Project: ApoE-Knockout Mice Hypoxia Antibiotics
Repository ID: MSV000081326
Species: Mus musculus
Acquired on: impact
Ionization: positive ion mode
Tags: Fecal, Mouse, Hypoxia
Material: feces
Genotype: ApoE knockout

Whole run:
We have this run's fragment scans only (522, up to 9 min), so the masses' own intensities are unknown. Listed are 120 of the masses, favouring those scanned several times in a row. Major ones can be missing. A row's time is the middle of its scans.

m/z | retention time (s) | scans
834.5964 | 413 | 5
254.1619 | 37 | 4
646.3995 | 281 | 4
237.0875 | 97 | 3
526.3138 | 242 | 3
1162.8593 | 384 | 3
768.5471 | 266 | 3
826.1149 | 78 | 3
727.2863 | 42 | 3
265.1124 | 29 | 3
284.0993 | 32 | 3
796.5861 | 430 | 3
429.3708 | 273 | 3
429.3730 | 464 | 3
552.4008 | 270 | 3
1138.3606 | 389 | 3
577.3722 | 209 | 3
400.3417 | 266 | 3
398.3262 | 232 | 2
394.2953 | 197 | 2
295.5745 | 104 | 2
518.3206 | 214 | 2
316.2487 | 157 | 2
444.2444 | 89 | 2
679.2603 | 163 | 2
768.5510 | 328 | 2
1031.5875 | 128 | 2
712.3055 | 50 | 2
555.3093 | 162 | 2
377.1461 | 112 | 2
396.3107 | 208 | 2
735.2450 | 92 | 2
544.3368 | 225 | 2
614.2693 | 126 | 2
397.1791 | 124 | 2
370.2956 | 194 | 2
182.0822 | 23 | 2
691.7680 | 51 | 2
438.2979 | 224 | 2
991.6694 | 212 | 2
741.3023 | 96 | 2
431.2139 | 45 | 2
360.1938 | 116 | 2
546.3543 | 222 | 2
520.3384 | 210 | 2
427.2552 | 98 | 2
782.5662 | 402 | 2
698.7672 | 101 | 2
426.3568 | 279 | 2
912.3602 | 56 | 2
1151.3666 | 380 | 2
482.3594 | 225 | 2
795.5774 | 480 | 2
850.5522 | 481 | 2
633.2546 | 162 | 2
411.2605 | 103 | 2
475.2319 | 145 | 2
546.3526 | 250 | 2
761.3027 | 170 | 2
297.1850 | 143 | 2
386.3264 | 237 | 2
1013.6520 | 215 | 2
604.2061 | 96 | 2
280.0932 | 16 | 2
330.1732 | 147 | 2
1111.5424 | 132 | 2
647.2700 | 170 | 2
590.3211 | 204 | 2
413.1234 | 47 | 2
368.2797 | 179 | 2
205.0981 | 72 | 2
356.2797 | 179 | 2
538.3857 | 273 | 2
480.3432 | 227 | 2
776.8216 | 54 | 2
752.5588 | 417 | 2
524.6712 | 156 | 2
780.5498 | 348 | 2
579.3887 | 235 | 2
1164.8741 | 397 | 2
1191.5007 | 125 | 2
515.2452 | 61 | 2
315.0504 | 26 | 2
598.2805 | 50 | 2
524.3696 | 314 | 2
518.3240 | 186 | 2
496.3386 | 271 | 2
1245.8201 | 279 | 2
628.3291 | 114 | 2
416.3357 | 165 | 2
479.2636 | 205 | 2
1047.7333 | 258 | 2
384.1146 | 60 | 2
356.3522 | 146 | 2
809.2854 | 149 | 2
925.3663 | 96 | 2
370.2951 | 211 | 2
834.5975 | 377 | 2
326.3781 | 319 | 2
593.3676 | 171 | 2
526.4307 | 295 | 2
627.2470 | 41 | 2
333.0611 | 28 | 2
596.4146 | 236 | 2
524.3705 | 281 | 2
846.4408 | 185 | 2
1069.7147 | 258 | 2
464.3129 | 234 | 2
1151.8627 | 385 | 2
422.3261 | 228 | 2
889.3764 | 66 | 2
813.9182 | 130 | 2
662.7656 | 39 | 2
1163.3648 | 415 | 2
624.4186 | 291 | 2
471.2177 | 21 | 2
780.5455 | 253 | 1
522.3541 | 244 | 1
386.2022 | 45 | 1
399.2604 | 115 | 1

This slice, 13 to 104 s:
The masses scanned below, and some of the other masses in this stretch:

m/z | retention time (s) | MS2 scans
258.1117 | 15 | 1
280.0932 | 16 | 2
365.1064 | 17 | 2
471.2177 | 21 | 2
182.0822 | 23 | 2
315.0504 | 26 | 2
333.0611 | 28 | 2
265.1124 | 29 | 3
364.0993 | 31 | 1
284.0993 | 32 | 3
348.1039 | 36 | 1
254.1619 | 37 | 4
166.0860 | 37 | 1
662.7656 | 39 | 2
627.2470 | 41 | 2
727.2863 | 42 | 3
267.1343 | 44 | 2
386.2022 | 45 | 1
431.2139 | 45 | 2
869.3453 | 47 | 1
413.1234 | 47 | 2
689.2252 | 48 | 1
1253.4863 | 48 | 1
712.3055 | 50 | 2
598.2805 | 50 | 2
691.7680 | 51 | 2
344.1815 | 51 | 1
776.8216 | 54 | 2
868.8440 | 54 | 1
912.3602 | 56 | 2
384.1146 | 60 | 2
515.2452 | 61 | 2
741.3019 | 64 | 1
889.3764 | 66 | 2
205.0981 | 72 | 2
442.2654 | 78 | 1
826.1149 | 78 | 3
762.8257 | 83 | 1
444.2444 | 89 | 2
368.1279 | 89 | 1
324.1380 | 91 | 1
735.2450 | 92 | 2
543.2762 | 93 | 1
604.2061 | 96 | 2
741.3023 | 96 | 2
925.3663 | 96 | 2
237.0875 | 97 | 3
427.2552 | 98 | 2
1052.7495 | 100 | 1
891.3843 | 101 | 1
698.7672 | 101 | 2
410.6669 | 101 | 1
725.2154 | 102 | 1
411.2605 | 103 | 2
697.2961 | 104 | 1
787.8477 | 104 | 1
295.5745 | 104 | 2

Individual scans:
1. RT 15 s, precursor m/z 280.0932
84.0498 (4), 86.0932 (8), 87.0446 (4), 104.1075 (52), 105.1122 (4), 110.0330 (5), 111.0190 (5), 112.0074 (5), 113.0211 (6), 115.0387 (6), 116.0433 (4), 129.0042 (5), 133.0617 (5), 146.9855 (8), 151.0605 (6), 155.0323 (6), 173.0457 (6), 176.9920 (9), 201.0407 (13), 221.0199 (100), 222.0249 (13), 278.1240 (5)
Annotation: [M+Na]+ of C8H20NO6P; best candidate, uncertain: Glycero-3-phosphocholine, C[N+](C)(C)CCOP(=O)([O-])OCC(O)CO.
Chance of each structure for C8H20NO6P [M+Na]+: Glycero-3-phosphocholine, C[N+](C)(C)CCOP(=O)([O-])OCC(O)CO 63%; beta-glycerylphosphocholine, C[N+](C)(C)CCOP(=O)([O-])OC(CO)CO 9%; none of these 28%
Peak formulas, by exact mass: 87.0446 C4H7O2+; 104.1075 C5H14NO+; 113.0211 C3H6NaO3+; 115.0387 C5H7O3+; 146.9855 C4H4O4P+; 176.9920 C3H7NaO5P+; 221.0199 C5H11NaO6P+

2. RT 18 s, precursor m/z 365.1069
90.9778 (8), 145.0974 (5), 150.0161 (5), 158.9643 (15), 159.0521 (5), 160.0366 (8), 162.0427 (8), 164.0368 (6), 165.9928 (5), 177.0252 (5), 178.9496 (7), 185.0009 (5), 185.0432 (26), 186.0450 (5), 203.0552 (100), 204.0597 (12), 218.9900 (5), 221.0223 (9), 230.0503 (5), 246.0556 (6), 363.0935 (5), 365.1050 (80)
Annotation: Best ion formula, uncertain: C12H22NaO11+.
Peak formulas, by exact mass: 185.0432 C6H10NaO5+; 203.0552 C8H11O6+; 365.1050 precursor

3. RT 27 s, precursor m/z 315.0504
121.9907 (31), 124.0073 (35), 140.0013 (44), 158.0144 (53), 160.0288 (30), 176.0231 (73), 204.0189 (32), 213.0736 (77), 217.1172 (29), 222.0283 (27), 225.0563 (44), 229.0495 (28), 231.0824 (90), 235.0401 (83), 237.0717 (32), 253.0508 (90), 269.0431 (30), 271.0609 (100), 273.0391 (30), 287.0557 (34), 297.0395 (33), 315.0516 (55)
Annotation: Best ion formula, uncertain: C16H11O7+. This scan alone may not settle the call. Much of the strong signal is not assigned to this ion.

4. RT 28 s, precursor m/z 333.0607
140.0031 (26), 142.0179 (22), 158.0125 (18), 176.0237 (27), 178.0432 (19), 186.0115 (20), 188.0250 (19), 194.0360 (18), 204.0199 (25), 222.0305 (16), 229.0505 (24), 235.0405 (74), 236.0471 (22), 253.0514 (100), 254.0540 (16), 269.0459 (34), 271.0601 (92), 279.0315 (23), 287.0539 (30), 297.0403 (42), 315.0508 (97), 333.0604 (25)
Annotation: Neutral losses: H2O to 315.0508, 2 H2O to 297.0403, CH2O2 + H2O to 269.0459, C5H7NO3 to 204.0199. Formula candidates: C14H15ClN2NaO4+, score 0.13.

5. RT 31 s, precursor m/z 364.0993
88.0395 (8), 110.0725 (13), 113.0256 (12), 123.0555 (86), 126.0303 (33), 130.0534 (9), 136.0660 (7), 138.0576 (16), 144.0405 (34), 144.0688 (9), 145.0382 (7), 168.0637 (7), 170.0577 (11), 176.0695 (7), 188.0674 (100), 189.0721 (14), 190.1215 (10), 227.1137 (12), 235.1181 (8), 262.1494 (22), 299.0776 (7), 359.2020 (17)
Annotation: Best ion formula, uncertain: C12H18N3O10+.
Chance of each structure for C12H17N3O10 [M+H]+: O=C(O)C1OC(OCCn2c([N+](=O)[O-])cnc2CO)C(O)C(O)C1O 40%; O=C(O)C1OC(OCc2ncc([N+](=O)[O-])n2CCO)C(O)C(O)C1O (in silico) 3%; none of these 57%
Peak formulas, by exact mass: 88.0395 C3H6NO2+; 110.0725 C5H8N3+; 123.0555 C6H7N2O+; 126.0303 C4H4N3O2+; 144.0405 C4H6N3O3+; 170.0577 C8H10O4+•; 188.0674 C6H10N3O4+

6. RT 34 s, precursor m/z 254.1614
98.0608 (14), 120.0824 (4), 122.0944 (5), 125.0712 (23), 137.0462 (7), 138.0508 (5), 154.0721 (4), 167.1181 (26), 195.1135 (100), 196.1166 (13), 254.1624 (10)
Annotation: [M+H]+ of C11H19N5O2; a weak lead is Verpacamide A, NC(N)=NCCCC1NC(=O)C2CCCN2C1=O or something close to it.
Peak formulas, by exact mass: 98.0608 C5H8NO+; 125.0712 C6H9N2O+; 137.0462 C5H5N4O+; 154.0721 C5H8N5O+; 167.1181 C9H15N2O+; 195.1135 C10H15N2O2+; 254.1624 precursor

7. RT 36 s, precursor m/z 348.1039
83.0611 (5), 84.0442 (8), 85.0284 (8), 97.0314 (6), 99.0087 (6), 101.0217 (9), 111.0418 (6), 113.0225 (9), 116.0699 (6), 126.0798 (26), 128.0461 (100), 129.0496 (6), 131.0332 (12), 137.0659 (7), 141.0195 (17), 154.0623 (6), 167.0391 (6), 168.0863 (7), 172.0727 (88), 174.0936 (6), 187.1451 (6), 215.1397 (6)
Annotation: Likely Cc1ncc([N+](=O)[O-])n1CCOC1OC(C(=O)O)C(O)C(O)C1O or a close isomer (C12H17N3O9, [M+H]+).
Peak formulas, by exact mass: 83.0611 C4H7N2+; 84.0442 C4H6NO+; 85.0284 C4H5O2+; 99.0087 C4H3O3+; 116.0699 C5H10NO2+; 128.0461 C4H6N3O2+; 141.0195 C6H5O4+; 154.0623 C6H8N3O2+; 168.0863 C5H14NO5+; 172.0727 C6H10N3O3+

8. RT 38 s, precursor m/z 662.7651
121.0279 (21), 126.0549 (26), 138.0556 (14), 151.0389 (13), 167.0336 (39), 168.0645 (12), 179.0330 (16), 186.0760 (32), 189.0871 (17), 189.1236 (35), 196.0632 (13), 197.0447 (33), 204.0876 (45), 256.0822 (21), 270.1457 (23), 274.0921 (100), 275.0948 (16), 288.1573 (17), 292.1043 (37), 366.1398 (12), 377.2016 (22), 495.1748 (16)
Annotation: Fragments with one fitting formula: 138.0556 C7H8NO2+.

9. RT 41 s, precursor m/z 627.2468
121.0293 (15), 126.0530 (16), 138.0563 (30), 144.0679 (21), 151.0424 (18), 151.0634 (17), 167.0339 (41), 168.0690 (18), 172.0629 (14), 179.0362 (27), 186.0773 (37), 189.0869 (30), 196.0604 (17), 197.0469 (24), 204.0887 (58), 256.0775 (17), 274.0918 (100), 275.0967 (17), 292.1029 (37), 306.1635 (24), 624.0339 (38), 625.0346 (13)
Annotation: Fragments with one fitting formula: 138.0563 C7H8NO2+.

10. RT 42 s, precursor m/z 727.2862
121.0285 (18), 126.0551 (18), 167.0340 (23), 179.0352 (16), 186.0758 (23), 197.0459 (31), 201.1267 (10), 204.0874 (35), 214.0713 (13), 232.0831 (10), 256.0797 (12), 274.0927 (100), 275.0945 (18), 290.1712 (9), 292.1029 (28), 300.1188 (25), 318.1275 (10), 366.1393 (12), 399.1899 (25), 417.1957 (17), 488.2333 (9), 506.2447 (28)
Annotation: Formula candidates: C28H47N4O18+, score 0.10.

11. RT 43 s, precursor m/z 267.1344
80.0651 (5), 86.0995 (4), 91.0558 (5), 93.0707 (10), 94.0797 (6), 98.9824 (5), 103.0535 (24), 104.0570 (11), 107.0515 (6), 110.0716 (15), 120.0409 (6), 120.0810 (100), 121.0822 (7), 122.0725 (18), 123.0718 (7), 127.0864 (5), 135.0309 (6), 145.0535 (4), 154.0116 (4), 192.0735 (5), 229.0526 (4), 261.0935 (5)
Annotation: Ion C13H19N2O4+, likely [M+H]+ of C13H18N2O4; structure open.
Peak formulas, by exact mass: 93.0707 C7H9+; 103.0535 C8H7+; 120.0810 C8H10N+; 122.0725 C8H10O+•; 127.0864 C6H11N2O+

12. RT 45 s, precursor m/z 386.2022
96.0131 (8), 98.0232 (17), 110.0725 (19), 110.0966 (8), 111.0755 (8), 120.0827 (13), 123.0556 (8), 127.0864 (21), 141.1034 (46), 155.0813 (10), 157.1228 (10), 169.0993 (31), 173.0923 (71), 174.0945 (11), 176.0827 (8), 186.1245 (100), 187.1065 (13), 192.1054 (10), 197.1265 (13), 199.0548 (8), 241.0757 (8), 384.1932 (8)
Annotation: Ion C16H28N5O6+, likely [M+H]+ of C16H27N5O6; structure open. This scan alone may not settle the call.
Chance of each structure for C16H27N5O6 [M+H]+: CC(C)C(NC(=O)C(N)CC(N)=O)C(=O)N1CCCC1C(=O)NCC(=O)O (in silico) 17%; none of these 83%
Peak formulas, by exact mass: 98.0232 C4H4NO2+; 110.0725 C5H8N3+; 110.0966 C7H12N+; 123.0556 C6H7N2O+; 127.0864 C6H11N2O+; 141.1034 C7H13N2O+; 155.0813 C7H11N2O2+; 157.1228 C9H17O2+; 173.0923 C7H13N2O3+; 176.0827 C9H10N3O+; 186.1245 C8H16N3O2+; 197.1265 C8H15N5O+•

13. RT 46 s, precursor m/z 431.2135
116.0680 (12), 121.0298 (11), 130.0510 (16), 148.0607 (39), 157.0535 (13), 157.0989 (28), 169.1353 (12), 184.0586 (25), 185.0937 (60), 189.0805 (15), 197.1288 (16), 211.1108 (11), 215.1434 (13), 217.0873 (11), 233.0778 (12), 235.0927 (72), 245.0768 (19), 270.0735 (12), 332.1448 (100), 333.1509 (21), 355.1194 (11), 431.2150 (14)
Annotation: Best ion formula, uncertain: C18H31N4O8+.
Peak formulas, by exact mass: 121.0298 C7H5O2+; 130.0510 C5H8NO3+; 148.0607 C5H10NO4+; 157.0535 C10H7NO+•; 185.0937 C8H13N2O3+; 197.1288 C10H17N2O2+; 211.1108 C13H13N3+•; 215.1434 C15H19O+; 217.0873 C13H13O3+; 233.0778 C8H13N2O6+; 235.0927 C8H15N2O6+; 245.0768 C9H13N2O6+; 270.0735 C10H12N3O6+; 332.1448 C13H22N3O7+; 431.2150 precursor

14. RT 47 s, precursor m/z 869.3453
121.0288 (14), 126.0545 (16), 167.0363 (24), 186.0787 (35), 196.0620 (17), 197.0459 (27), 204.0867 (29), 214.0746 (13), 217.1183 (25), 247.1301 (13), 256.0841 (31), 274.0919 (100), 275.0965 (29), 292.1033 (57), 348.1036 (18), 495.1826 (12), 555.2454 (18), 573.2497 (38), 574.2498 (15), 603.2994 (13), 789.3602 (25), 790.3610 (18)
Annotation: No annotation.

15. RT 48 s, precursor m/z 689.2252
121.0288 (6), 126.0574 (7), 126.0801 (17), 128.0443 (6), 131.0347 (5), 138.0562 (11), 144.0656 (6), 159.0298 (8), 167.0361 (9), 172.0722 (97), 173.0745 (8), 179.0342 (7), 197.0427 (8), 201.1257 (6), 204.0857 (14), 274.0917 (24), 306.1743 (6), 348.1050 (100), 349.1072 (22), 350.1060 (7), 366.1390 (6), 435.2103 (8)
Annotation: Ion C25H41N2O20+, likely [M+H]+ of C25H40N2O20; structure open. This scan alone may not settle the call.
Peak formulas, by exact mass: 121.0288 C7H5O2+; 131.0347 C5H7O4+; 138.0562 C7H8NO2+; 144.0656 C6H10NO3+; 159.0298 C6H7O5+; 179.0342 C9H7O4+; 274.0917 C11H16NO7+; 366.1390 C14H24NO10+; 435.2103 C16H35O13+

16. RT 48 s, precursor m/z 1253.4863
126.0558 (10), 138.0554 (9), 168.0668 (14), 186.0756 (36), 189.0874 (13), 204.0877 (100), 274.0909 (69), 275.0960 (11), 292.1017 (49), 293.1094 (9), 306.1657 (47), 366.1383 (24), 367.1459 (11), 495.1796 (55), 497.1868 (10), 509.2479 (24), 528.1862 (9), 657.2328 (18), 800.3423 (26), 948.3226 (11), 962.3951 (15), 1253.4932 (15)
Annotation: Fragments with one fitting formula: 168.0668 C8H10NO3+, 126.0558 C6H8NO2+.

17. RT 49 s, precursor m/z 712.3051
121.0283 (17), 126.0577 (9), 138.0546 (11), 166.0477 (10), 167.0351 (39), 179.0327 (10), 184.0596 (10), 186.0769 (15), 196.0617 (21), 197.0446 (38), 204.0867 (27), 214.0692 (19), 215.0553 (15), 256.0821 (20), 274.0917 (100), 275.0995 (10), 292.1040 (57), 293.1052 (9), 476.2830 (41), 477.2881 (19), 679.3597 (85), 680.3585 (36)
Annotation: No annotation.

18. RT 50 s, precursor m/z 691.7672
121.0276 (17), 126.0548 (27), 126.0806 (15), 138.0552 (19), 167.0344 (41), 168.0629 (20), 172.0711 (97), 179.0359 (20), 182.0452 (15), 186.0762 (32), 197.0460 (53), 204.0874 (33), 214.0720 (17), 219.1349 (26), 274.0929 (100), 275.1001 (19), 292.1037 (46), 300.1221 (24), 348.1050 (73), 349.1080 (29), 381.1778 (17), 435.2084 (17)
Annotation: Fragments with one fitting formula: 172.0711 C6H10N3O3+.

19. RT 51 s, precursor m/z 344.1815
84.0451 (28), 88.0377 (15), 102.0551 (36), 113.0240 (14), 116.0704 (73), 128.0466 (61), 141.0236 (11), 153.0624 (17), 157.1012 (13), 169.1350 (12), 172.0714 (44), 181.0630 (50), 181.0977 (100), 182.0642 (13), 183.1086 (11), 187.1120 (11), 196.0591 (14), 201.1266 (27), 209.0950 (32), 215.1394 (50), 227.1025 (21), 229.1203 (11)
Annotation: Best ion formula, uncertain: C15H26N3O6+. This scan alone may not settle the call.
Chance of each structure for C15H25N3O6 [M+H]+: Glu-Val-Pro, CC(C)C(NC(=O)C(N)CCC(=O)O)C(=O)N1CCCC1C(=O)O 15%; Glu-Pro-Val, CC(C)C(NC(=O)C1CCCN1C(=O)C(N)CCC(=O)O)C(=O)O 4%; Asp-Ile-Pro, CCC(C)C(NC(=O)C(N)CC(=O)O)C(=O)N1CCCC1C(=O)O 3%; none of these 78%
Peak formulas, by exact mass: 84.0451 C4H6NO+; 102.0551 C4H8NO2+; 113.0240 C5H5O3+; 116.0704 C5H10NO2+; 128.0466 C4H6N3O2+; 157.1012 C12H13+; 169.1350 C9H17N2O+; 172.0714 C6H10N3O3+; 181.0630 C11H7N3+•; 181.0977 C9H13N2O2+; 187.1120 C13H15O+; 209.0950 C13H11N3+•; 215.1394 C10H19N2O3+; 227.1025 C10H15N2O4+; 229.1203 C10H17N2O4+

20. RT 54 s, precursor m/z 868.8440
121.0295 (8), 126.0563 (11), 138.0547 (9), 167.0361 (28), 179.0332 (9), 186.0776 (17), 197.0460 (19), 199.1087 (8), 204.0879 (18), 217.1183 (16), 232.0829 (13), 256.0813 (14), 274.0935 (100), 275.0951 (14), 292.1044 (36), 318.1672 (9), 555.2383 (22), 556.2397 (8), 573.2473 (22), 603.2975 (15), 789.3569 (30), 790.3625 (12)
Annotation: Fragments with one fitting formula: 126.0563 C6H8NO2+.

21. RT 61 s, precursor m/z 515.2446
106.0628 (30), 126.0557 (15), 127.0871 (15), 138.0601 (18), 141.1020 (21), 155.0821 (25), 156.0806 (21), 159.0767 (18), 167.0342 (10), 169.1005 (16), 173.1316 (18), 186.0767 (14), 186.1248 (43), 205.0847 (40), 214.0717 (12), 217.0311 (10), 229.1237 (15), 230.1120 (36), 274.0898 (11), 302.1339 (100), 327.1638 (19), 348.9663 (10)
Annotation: Ion C21H35N6O9+, likely [M+H]+ of C21H34N6O9; structure open. This scan alone may not settle the call.
Chance of each structure for C21H34N6O9 [M+H]+: CC(C)C(NC(=O)C(N)CC(N)=O)C(=O)N1CCCC1C(=O)NCC(=O)NC(CCC(=O)O)C(=O)O (in silico) 19%; none of these 81%
Peak formulas, by exact mass: 126.0557 C6H8NO2+; 127.0871 C6H11N2O+; 141.1020 C7H13N2O+; 155.0821 C7H11N2O2+; 156.0806 C11H10N+; 159.0767 C6H11N2O3+; 167.0342 C8H7O4+; 186.0767 C8H12NO4+; 186.1248 C8H16N3O2+; 205.0847 C8H9N6O+; 229.1237 C15H17O2+; 230.1120 C7H14N6O3+•; 274.0898 C6H16N3O9+

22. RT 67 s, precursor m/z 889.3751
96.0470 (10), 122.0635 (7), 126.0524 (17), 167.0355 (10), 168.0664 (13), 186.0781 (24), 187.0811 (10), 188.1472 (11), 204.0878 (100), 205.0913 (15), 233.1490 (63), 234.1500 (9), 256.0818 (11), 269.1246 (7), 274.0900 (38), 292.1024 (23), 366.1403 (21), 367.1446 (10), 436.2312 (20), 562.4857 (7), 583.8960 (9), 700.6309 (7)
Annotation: Best ion formula, uncertain: C35H61N4O22+.
Peak formulas, by exact mass: 168.0664 C8H10NO3+; 186.0781 C11H10N2O+•; 204.0878 C8H14NO5+; 233.1490 C10H21N2O4+; 256.0818 C11H14NO6+; 292.1024 C11H18NO8+; 366.1403 C14H24NO10+; 436.2312 C18H34N3O9+

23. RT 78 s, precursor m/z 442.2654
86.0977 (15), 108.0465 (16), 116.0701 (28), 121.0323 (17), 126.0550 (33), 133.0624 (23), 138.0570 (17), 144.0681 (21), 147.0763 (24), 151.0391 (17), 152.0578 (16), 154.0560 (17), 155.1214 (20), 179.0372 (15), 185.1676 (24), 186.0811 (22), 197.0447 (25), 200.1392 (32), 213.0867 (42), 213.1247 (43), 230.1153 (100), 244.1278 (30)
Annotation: Best ion formula, uncertain: C20H36N5O6+.
Peak formulas, by exact mass: 86.0977 C5H12N+; 116.0701 C5H10NO2+; 126.0550 C6H8NO2+; 144.0681 C9H8N2+•; 147.0763 C5H11N2O3+; 151.0391 C8H7O3+; 152.0578 C5H6N5O+; 197.0447 C9H9O5+; 200.1392 C9H18N3O2+; 213.0867 C9H13N2O4+; 213.1247 C10H17N2O3+

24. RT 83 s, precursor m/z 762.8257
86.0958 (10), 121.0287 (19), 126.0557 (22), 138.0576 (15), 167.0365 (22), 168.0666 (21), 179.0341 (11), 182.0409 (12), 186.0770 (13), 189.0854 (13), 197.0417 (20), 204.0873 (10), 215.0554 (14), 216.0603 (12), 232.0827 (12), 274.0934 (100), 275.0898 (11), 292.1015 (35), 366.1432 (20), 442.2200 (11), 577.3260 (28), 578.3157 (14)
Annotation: Fragments with one fitting formula: 168.0666 C8H10NO3+, 126.0557 C6H8NO2+, 86.0958 C5H12N+.

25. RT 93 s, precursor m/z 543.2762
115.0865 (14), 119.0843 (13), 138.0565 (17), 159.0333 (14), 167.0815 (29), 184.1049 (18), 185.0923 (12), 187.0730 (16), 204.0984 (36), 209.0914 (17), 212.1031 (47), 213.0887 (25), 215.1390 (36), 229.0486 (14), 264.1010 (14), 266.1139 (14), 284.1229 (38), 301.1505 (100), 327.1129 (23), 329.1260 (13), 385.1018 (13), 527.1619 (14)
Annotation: Fragments with one fitting formula: 115.0865 C5H11N2O+.

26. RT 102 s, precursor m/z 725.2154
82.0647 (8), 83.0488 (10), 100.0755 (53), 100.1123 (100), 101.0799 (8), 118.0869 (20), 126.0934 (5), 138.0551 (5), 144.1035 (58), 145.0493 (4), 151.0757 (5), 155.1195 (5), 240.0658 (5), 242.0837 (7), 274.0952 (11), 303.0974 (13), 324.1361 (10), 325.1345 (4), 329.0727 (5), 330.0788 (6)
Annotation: Fragments with one fitting formula: 118.0869 C5H12NO2+, 100.1123 C6H14N+, 82.0647 C5H8N+.

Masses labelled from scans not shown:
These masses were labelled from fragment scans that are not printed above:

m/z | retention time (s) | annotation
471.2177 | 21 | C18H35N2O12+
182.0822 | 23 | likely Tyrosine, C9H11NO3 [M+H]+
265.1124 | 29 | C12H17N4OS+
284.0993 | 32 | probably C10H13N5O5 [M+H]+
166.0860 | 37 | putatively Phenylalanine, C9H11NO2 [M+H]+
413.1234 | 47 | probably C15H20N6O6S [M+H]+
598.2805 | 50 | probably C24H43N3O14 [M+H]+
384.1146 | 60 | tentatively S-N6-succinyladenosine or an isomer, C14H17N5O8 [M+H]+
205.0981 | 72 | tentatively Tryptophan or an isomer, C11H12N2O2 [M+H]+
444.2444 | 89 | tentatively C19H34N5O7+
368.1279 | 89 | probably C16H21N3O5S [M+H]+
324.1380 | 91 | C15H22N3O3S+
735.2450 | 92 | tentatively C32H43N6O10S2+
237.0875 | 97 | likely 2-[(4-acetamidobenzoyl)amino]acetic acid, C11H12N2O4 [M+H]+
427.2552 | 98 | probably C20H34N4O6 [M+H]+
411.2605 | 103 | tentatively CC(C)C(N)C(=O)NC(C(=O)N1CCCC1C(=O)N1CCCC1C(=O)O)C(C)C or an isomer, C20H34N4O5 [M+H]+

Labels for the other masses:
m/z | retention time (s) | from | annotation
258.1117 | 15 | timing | probably [M+H]+ of the molecule that gives 280.0932 (tentatively Glycero-3-phosphocholine)
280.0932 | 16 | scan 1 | tentatively Glycero-3-phosphocholine, C8H20NO6P [M+Na]+
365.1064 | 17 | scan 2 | tentatively C12H22NaO11+
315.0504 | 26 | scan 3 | tentatively C16H11O7+ (the spectrum may be mixed)
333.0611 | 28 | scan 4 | unlabelled
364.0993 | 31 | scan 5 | tentatively C12H18N3O10+
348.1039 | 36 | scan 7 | likely Cc1ncc([N+](=O)[O-])n1CCOC1OC(C(=O)O)C(O)C(O)C1O or an isomer, C12H17N3O9 [M+H]+
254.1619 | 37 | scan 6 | tentatively Verpacamide A or an isomer, C11H19N5O2 [M+H]+
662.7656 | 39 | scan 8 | unlabelled
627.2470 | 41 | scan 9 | unlabelled
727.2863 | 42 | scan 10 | unlabelled
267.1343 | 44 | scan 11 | probably C13H18N2O4 [M+H]+
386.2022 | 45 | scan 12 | probably C16H27N5O6 [M+H]+
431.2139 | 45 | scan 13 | tentatively C18H31N4O8+
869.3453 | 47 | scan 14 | unlabelled
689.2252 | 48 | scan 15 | probably C25H40N2O20 [M+H]+
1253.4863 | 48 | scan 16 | unlabelled
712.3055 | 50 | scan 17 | unlabelled
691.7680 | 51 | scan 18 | unlabelled
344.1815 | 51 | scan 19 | tentatively C15H26N3O6+
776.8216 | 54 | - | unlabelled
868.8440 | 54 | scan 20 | unlabelled
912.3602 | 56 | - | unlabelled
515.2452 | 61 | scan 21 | probably C21H34N6O9 [M+H]+
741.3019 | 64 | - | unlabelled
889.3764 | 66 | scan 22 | tentatively C35H61N4O22+
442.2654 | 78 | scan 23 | tentatively C20H36N5O6+
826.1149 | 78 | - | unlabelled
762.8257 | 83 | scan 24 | unlabelled
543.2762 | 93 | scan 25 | unlabelled
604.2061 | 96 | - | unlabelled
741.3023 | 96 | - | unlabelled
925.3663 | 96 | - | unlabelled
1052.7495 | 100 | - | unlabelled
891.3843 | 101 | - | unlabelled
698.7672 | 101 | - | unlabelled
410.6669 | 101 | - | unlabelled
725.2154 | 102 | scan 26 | unlabelled
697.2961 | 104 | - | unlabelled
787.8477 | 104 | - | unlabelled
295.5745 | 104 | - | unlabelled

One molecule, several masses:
- At 16 s, 2 masses probably come from one molecule, tentatively Glycero-3-phosphocholine (C8H20NO6P): 280.0932 [M+Na]+ and 258.1117 [M+H]+.